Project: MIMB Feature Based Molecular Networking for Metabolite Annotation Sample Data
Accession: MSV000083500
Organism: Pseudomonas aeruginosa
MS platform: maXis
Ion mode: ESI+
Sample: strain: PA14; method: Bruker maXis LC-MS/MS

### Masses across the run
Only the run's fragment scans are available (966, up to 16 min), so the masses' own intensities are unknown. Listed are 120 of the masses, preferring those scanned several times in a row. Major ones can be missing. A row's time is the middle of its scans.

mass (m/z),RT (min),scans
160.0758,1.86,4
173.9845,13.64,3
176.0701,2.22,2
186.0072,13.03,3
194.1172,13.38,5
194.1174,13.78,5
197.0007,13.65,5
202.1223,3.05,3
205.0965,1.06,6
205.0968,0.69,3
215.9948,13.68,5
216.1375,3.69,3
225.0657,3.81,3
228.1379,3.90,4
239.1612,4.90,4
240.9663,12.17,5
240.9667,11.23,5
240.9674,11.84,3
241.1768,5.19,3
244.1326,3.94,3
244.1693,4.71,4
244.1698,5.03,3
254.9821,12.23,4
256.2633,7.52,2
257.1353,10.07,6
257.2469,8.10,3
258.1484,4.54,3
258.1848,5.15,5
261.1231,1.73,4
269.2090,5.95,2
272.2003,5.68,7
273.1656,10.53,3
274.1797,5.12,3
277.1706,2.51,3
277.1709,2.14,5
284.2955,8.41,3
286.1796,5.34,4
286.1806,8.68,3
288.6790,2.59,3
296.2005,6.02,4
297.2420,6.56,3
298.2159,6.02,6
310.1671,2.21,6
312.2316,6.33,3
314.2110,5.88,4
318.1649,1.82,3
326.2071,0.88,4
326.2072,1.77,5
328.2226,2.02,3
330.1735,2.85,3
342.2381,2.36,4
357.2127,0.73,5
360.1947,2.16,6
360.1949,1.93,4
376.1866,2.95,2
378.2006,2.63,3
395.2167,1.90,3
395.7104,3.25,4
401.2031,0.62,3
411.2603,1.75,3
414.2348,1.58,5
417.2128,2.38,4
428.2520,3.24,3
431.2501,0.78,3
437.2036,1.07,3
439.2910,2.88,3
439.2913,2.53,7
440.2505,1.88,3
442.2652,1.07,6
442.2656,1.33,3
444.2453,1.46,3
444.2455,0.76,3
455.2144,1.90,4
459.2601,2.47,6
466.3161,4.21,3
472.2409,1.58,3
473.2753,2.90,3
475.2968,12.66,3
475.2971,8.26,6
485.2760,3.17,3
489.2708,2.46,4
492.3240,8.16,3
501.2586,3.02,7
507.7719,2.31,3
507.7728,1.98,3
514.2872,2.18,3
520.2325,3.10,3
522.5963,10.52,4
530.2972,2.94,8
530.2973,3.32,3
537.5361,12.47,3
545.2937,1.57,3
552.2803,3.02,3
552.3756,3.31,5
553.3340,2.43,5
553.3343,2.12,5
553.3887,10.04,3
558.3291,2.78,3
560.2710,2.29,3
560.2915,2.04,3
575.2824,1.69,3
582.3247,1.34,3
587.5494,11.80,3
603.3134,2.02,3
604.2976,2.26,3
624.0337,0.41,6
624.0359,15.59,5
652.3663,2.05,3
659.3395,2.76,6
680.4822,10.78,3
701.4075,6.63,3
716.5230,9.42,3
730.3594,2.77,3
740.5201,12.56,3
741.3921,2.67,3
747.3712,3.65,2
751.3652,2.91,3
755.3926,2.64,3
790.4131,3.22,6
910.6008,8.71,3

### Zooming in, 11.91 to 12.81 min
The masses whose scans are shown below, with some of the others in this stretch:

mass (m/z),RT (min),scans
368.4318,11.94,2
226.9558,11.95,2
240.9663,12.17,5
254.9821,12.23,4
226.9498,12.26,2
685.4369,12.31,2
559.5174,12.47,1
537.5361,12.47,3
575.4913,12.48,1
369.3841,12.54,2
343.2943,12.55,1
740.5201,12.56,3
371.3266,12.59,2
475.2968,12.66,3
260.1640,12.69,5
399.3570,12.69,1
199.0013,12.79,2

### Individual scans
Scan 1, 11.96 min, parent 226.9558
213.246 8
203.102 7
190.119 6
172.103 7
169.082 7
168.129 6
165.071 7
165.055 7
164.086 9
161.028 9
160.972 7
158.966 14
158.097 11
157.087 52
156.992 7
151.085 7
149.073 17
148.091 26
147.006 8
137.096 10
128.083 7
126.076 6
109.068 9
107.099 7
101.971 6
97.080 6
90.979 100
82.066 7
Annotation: No formula scored well. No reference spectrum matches.

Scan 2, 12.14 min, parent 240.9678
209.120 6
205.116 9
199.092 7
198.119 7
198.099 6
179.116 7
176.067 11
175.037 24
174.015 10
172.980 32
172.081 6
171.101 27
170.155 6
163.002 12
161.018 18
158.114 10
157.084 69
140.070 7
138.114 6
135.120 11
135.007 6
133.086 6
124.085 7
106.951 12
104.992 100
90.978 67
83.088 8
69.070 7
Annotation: No formula scored well. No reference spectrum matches.

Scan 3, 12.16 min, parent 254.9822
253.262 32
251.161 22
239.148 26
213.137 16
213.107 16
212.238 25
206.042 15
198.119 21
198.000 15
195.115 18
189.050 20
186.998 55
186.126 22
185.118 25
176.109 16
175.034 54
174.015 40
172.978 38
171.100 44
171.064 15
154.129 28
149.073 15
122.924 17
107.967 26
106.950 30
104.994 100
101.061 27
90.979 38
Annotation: No formula scored well. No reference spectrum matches.

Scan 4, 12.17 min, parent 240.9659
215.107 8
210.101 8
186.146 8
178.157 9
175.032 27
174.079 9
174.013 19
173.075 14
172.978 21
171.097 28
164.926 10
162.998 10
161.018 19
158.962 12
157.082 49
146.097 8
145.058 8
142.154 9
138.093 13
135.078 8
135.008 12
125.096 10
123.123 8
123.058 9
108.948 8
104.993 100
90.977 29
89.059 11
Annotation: No formula scored well. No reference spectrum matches.

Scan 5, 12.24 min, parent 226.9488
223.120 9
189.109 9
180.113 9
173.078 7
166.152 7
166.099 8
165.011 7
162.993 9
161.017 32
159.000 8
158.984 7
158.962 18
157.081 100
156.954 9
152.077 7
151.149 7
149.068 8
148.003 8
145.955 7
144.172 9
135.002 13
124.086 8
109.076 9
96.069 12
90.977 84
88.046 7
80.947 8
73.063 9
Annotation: No formula scored well. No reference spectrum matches.

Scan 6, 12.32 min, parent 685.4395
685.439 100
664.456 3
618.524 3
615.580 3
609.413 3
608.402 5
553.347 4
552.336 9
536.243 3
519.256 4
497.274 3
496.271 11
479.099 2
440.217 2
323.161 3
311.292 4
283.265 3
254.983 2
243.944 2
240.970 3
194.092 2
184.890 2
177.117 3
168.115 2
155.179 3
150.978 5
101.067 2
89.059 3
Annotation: Small ions: 155.179 C11H23+, 89.059 C4H9O2+. No formula scored well. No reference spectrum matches.

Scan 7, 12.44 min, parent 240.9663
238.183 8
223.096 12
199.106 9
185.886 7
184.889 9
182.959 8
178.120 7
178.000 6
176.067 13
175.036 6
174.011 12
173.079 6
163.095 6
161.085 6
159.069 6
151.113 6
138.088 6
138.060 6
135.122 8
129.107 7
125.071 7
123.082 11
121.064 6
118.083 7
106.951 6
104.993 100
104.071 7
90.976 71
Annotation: No formula scored well. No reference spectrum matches.

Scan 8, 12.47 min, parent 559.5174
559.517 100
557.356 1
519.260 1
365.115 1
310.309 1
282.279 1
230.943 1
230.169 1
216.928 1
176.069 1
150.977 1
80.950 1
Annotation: The ion is C34H68N2NaO2+. This ion alone may not settle the call.

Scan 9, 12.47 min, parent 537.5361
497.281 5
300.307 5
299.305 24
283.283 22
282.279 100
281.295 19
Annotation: [M+H]+ of C34H68N2O2; a weak lead is N-[2-(hexadecanoylamino)ethyl]hexadecanamide, CCCCCCCCCCCCCCCC(=O)NCCNC(=O)CCCCCCCCCCCCCCC or something close to it. Class: Fatty Acyls.
Peaks: 281.295 C18H37N2+; 282.279 C18H36NO+; 299.305 C18H39N2O+

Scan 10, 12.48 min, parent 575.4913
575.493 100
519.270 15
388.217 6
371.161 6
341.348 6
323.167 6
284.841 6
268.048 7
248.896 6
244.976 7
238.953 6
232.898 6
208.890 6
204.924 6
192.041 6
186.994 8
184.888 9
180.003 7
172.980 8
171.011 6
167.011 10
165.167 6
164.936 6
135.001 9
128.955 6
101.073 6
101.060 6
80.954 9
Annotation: Appears at about the same time as scan 9, and the two masses fit one molecule, C34H68N2O2, as [M+H]+ there and [M+K]+ here. The ion is then C34H68KN2O2+.

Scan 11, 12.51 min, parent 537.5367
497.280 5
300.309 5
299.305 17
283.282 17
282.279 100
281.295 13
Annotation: [M+H]+ of C34H68N2O2; a weak lead is N-[2-(hexadecanoylamino)ethyl]hexadecanamide, CCCCCCCCCCCCCCCC(=O)NCCNC(=O)CCCCCCCCCCCCCCC or something close to it. Class: Fatty Acyls.
Peaks: 281.295 C18H37N2+; 282.279 C18H36NO+; 299.305 C18H39N2O+

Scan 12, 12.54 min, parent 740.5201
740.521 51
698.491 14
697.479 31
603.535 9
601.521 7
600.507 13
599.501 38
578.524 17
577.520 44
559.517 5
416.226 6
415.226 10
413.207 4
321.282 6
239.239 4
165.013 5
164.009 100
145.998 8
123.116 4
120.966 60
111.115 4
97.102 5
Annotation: Ion C39H76NNaO8P+, likely [M+Na]+ of C39H76NO8P; structure open. Class: Glycerophospholipids.
Peaks: 97.102 C7H13+; 123.116 C9H15+; 145.998 C2H6NNaO3P+; 164.009 C2H8NNaO4P+; 413.207 C19H35NaO6P+; 415.226 C21H36O6P+; 577.520 C37H69O4+; 599.501 C37H68NaO4+; 697.479 C37H71NaO8P+ (loss of C2H5N); 740.521 C39H76NNaO8P+ (precursor)

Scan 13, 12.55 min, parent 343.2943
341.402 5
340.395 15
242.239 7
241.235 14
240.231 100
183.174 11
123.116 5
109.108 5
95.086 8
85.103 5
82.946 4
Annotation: The ion is C19H39N2O3+. Class: Carboxylic acids and derivatives. A better scan would help confirm this.
Peaks: 95.086 C7H11+; 123.116 C9H15+; 183.174 C12H23O+; 240.231 C15H30NO+

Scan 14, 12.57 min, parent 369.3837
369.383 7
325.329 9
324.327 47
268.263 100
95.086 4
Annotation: [M+H]+ of C23H48N2O; a weak lead is Stearamidopropyl dimethylamine, CCCCCCCCCCCCCCCCCC(=O)NCCCN(C)C or something close to it.
Peaks: 95.086 C7H11+; 268.263 C17H34NO+; 324.327 C21H42NO+ (loss of C2H7N); 369.383 C23H49N2O+ (precursor)

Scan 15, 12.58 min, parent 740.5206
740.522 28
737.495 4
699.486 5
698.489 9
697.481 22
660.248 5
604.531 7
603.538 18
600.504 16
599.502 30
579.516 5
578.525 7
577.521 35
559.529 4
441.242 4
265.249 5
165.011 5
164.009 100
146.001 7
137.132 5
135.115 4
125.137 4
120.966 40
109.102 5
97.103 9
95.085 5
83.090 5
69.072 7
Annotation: Ion C39H76NNaO8P+, likely [M+Na]+ of C39H76NO8P; structure open. Class: Glycerophospholipids.
Peaks: 95.085 C7H11+; 137.132 C10H17+; 146.001 C4H5NO3P+; 164.009 C2H8NNaO4P+; 265.249 C16H34NaO+; 559.529 C34H71O5+; 577.521 C37H69O4+; 599.502 C37H68NaO4+; 604.531 C38H70NO4+; 697.481 C37H71NaO8P+ (loss of C2H5N); 740.522 C39H76NNaO8P+ (precursor)

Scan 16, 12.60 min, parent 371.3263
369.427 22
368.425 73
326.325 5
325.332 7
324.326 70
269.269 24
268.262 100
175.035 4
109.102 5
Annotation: Tentative composition C21H43N2O3+.

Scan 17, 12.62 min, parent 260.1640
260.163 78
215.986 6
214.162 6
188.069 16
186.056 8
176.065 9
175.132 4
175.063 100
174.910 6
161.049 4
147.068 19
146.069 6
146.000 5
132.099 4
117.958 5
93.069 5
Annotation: [M+H]+ of C16H21NO2; a weak lead is 2-heptyl-3-hydroxy-4(1H)-Quinolone, CCCCCCCc1nc2ccccc2c(O)c1O or something close to it. Class: Quinolines and derivatives.
Peaks: 93.069 C7H9+; 147.068 C9H9NO+•; 175.063 C10H9NO2+•; 260.163 C16H22NO2+ (precursor)
Candidates for C16H21NO2 [M+H]+, with the chance of each: 2-heptyl-3-hydroxy-4(1H)-Quinolone, CCCCCCCc1nc2ccccc2c(O)c1O: 0.32; other: 0.68

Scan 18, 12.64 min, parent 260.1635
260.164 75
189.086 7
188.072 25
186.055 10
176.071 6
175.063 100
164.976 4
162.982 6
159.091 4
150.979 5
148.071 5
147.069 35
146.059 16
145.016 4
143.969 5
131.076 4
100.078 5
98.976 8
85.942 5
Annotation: [M+H]+ of C16H21NO2; probably 2-heptyl-3-hydroxy-4(1H)-Quinolone, CCCCCCCc1nc2ccccc2c(O)c1O or a near isomer. Class: Quinolines and derivatives.
Peaks: 146.059 C9H8NO+; 175.063 C10H9NO2+•; 176.071 C10H10NO2+ (loss of C6H12); 188.072 C11H10NO2+ (loss of C5H12); 260.164 C16H22NO2+ (precursor)
Candidates for C16H21NO2 [M+H]+, with the chance of each: 2-heptyl-3-hydroxy-4(1H)-Quinolone, CCCCCCCc1nc2ccccc2c(O)c1O: 0.43; other: 0.57

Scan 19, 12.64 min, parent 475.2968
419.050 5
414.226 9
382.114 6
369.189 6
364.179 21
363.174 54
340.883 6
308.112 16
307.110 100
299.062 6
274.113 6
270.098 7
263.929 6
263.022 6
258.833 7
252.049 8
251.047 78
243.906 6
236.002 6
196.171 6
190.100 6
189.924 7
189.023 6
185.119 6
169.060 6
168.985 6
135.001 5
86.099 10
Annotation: Tentative composition C28H44O4P+. A better scan would help confirm this.
Peaks: 251.047 C12H12O4P+; 307.110 C16H20O4P+; 363.174 C20H28O4P+
Candidates for C28H43O4P [M+H]+, with the chance of each: CC(C)(C)CC(C)(C)c1ccc(OP(=O)(O)Oc2ccc(C(C)(C)CC(C)(C)C)cc2)cc1: 0.22; bis(4-tert-butylphenyl) 2-ethylhexyl phosphate, CCCCC(CC)COP(=O)(Oc1ccc(C(C)(C)C)cc1)Oc1ccc(C(C)(C)C)cc1: 0.11; bis(4-octylphenyl) hydrogen phosphate, CCCCCCCCc1ccc(OP(=O)(O)Oc2ccc(CCCCCCCC)cc2)cc1: 0.10; bis[4-(2-methylheptan-2-yl)phenyl] hydrogen phosphate, CCCCCC(C)(C)c1ccc(OP(=O)(O)Oc2ccc(C(C)(C)CCCCC)cc2)cc1: 0.03; other: 0.54

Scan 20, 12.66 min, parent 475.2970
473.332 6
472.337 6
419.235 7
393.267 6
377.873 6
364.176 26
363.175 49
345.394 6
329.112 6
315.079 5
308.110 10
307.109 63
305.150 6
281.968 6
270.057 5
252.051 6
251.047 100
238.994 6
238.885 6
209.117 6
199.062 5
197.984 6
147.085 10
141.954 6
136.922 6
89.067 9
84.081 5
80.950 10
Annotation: Tentative composition C28H44O4P+. Class: Organic phosphoric acids and derivatives.
Peaks: 251.047 C12H12O4P+; 307.109 C16H20O4P+; 419.235 C24H36O4P+ (loss of C4H8)
Candidates for C28H43O4P [M+H]+, with the chance of each: CC(C)(C)CC(C)(C)c1ccc(OP(=O)(O)Oc2ccc(C(C)(C)CC(C)(C)C)cc2)cc1: 0.20; bis(2,4-ditert-butylphenyl) hydrogen phosphate, CC(C)(C)c1ccc(OP(=O)(O)Oc2ccc(C(C)(C)C)cc2C(C)(C)C)c(C(C)(C)C)c1: 0.07; bis(4-tert-butylphenyl) 2-ethylhexyl phosphate, CCCCC(CC)COP(=O)(Oc1ccc(C(C)(C)C)cc1)Oc1ccc(C(C)(C)C)cc1: 0.06; bis(4-octylphenyl) hydrogen phosphate, CCCCCCCCc1ccc(OP(=O)(O)Oc2ccc(CCCCCCCC)cc2)cc1: 0.05; other: 0.62

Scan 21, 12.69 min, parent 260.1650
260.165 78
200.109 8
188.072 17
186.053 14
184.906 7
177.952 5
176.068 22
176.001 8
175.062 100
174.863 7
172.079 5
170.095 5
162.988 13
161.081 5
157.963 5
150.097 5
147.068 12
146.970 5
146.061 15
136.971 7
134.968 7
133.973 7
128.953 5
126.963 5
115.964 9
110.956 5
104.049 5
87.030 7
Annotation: Ion C16H22NO2+, likely [M+H]+ of C16H21NO2; structure open. Class: Quinolines and derivatives.
Peaks: 104.049 C7H6N+; 146.061 C9H8NO+; 147.068 C9H9NO+•; 170.095 C12H12N+ (loss of C4H10O2); 175.062 C10H9NO2+•; 260.165 C16H22NO2+ (precursor)
Candidates for C16H21NO2 [M+H]+, with the chance of each: 2-heptyl-3-hydroxy-4(1H)-Quinolone, CCCCCCCc1nc2ccccc2c(O)c1O: 0.15; other: 0.85

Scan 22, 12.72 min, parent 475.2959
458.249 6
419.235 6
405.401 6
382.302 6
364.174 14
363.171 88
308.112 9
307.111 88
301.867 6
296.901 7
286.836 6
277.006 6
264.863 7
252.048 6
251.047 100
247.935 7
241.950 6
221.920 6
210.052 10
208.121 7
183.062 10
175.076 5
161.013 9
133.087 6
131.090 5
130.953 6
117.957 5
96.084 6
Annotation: Tentative composition C28H44O4P+. A better scan would help confirm this.
Peaks: 130.953 C3O4P+; 251.047 C12H12O4P+; 307.111 C16H20O4P+; 363.171 C20H28O4P+; 419.235 C24H36O4P+ (loss of C4H8)
Candidates for C28H43O4P [M+H]+, with the chance of each: CC(C)(C)CC(C)(C)c1ccc(OP(=O)(O)Oc2ccc(C(C)(C)CC(C)(C)C)cc2)cc1: 0.22; bis(4-tert-butylphenyl) 2-ethylhexyl phosphate, CCCCC(CC)COP(=O)(Oc1ccc(C(C)(C)C)cc1)Oc1ccc(C(C)(C)C)cc1: 0.06; bis(4-octylphenyl) hydrogen phosphate, CCCCCCCCc1ccc(OP(=O)(O)Oc2ccc(CCCCCCCC)cc2)cc1: 0.04; bis(2,4-ditert-butylphenyl) hydrogen phosphate, CC(C)(C)c1ccc(OP(=O)(O)Oc2ccc(C(C)(C)C)cc2C(C)(C)C)c(C(C)(C)C)c1: 0.03; other: 0.65

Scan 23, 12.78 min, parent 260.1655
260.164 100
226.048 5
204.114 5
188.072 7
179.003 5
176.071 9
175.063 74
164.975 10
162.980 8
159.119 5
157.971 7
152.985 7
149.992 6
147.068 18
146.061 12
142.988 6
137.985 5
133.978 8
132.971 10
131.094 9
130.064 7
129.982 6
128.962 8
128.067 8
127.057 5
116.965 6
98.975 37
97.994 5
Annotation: Tentative composition C16H22NO2+.
Peaks: 147.068 C9H9NO+•; 175.063 C10H9NO2+•; 176.071 C10H10NO2+ (loss of C6H12); 260.164 C16H22NO2+ (precursor)
Candidates for C16H21NO2 [M+H]+, with the chance of each: 2-heptyl-3-hydroxy-4(1H)-Quinolone, CCCCCCCc1nc2ccccc2c(O)c1O: 0.43; other: 0.57

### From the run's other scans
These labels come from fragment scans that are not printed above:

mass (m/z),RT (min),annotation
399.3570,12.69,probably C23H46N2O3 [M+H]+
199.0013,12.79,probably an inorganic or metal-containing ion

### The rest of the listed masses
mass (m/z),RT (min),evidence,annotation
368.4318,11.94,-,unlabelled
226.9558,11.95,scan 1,unlabelled
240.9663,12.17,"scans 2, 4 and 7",unlabelled
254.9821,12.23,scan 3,unlabelled
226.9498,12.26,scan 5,unlabelled
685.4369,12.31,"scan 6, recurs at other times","unlabelled (perhaps background, or a peak's tail)"
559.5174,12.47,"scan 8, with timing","probably [M+Na]+ of the molecule that gives 537.5361 (tentatively N-[2-(hexadecanoylamino)ethyl]hexadecanamide or an isomer), usually a lab contaminant"
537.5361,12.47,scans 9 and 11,"tentatively N-[2-(hexadecanoylamino)ethyl]hexadecanamide or an isomer, C34H68N2O2 [M+H]+, usually a lab contaminant"
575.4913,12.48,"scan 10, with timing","probably [M+K]+ of the molecule that gives 537.5361 (tentatively N-[2-(hexadecanoylamino)ethyl]hexadecanamide or an isomer), usually a lab contaminant"
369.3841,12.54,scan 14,"tentatively Stearamidopropyl dimethylamine or an isomer, C23H48N2O [M+H]+, usually a lab contaminant"
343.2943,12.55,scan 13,probably C19H39N2O3+
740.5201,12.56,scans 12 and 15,probably C39H76NO8P [M+Na]+
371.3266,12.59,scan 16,tentatively C21H43N2O3+
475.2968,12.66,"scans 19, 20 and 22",tentatively C28H44O4P+
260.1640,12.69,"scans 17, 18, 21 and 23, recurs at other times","likely 2-heptyl-3-hydroxy-4(1H)-Quinolone or an isomer, C16H21NO2 [M+H]+ (perhaps background, or a peak's tail)"

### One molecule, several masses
- At 12.47 min, 3 masses probably come from one molecule, tentatively N-[2-(hexadecanoylamino)ethyl]hexadecanamide or an isomer (C34H68N2O2), usually a lab contaminant: 537.5361 [M+H]+, 559.5174 [M+Na]+ and 575.4913 [M+K]+.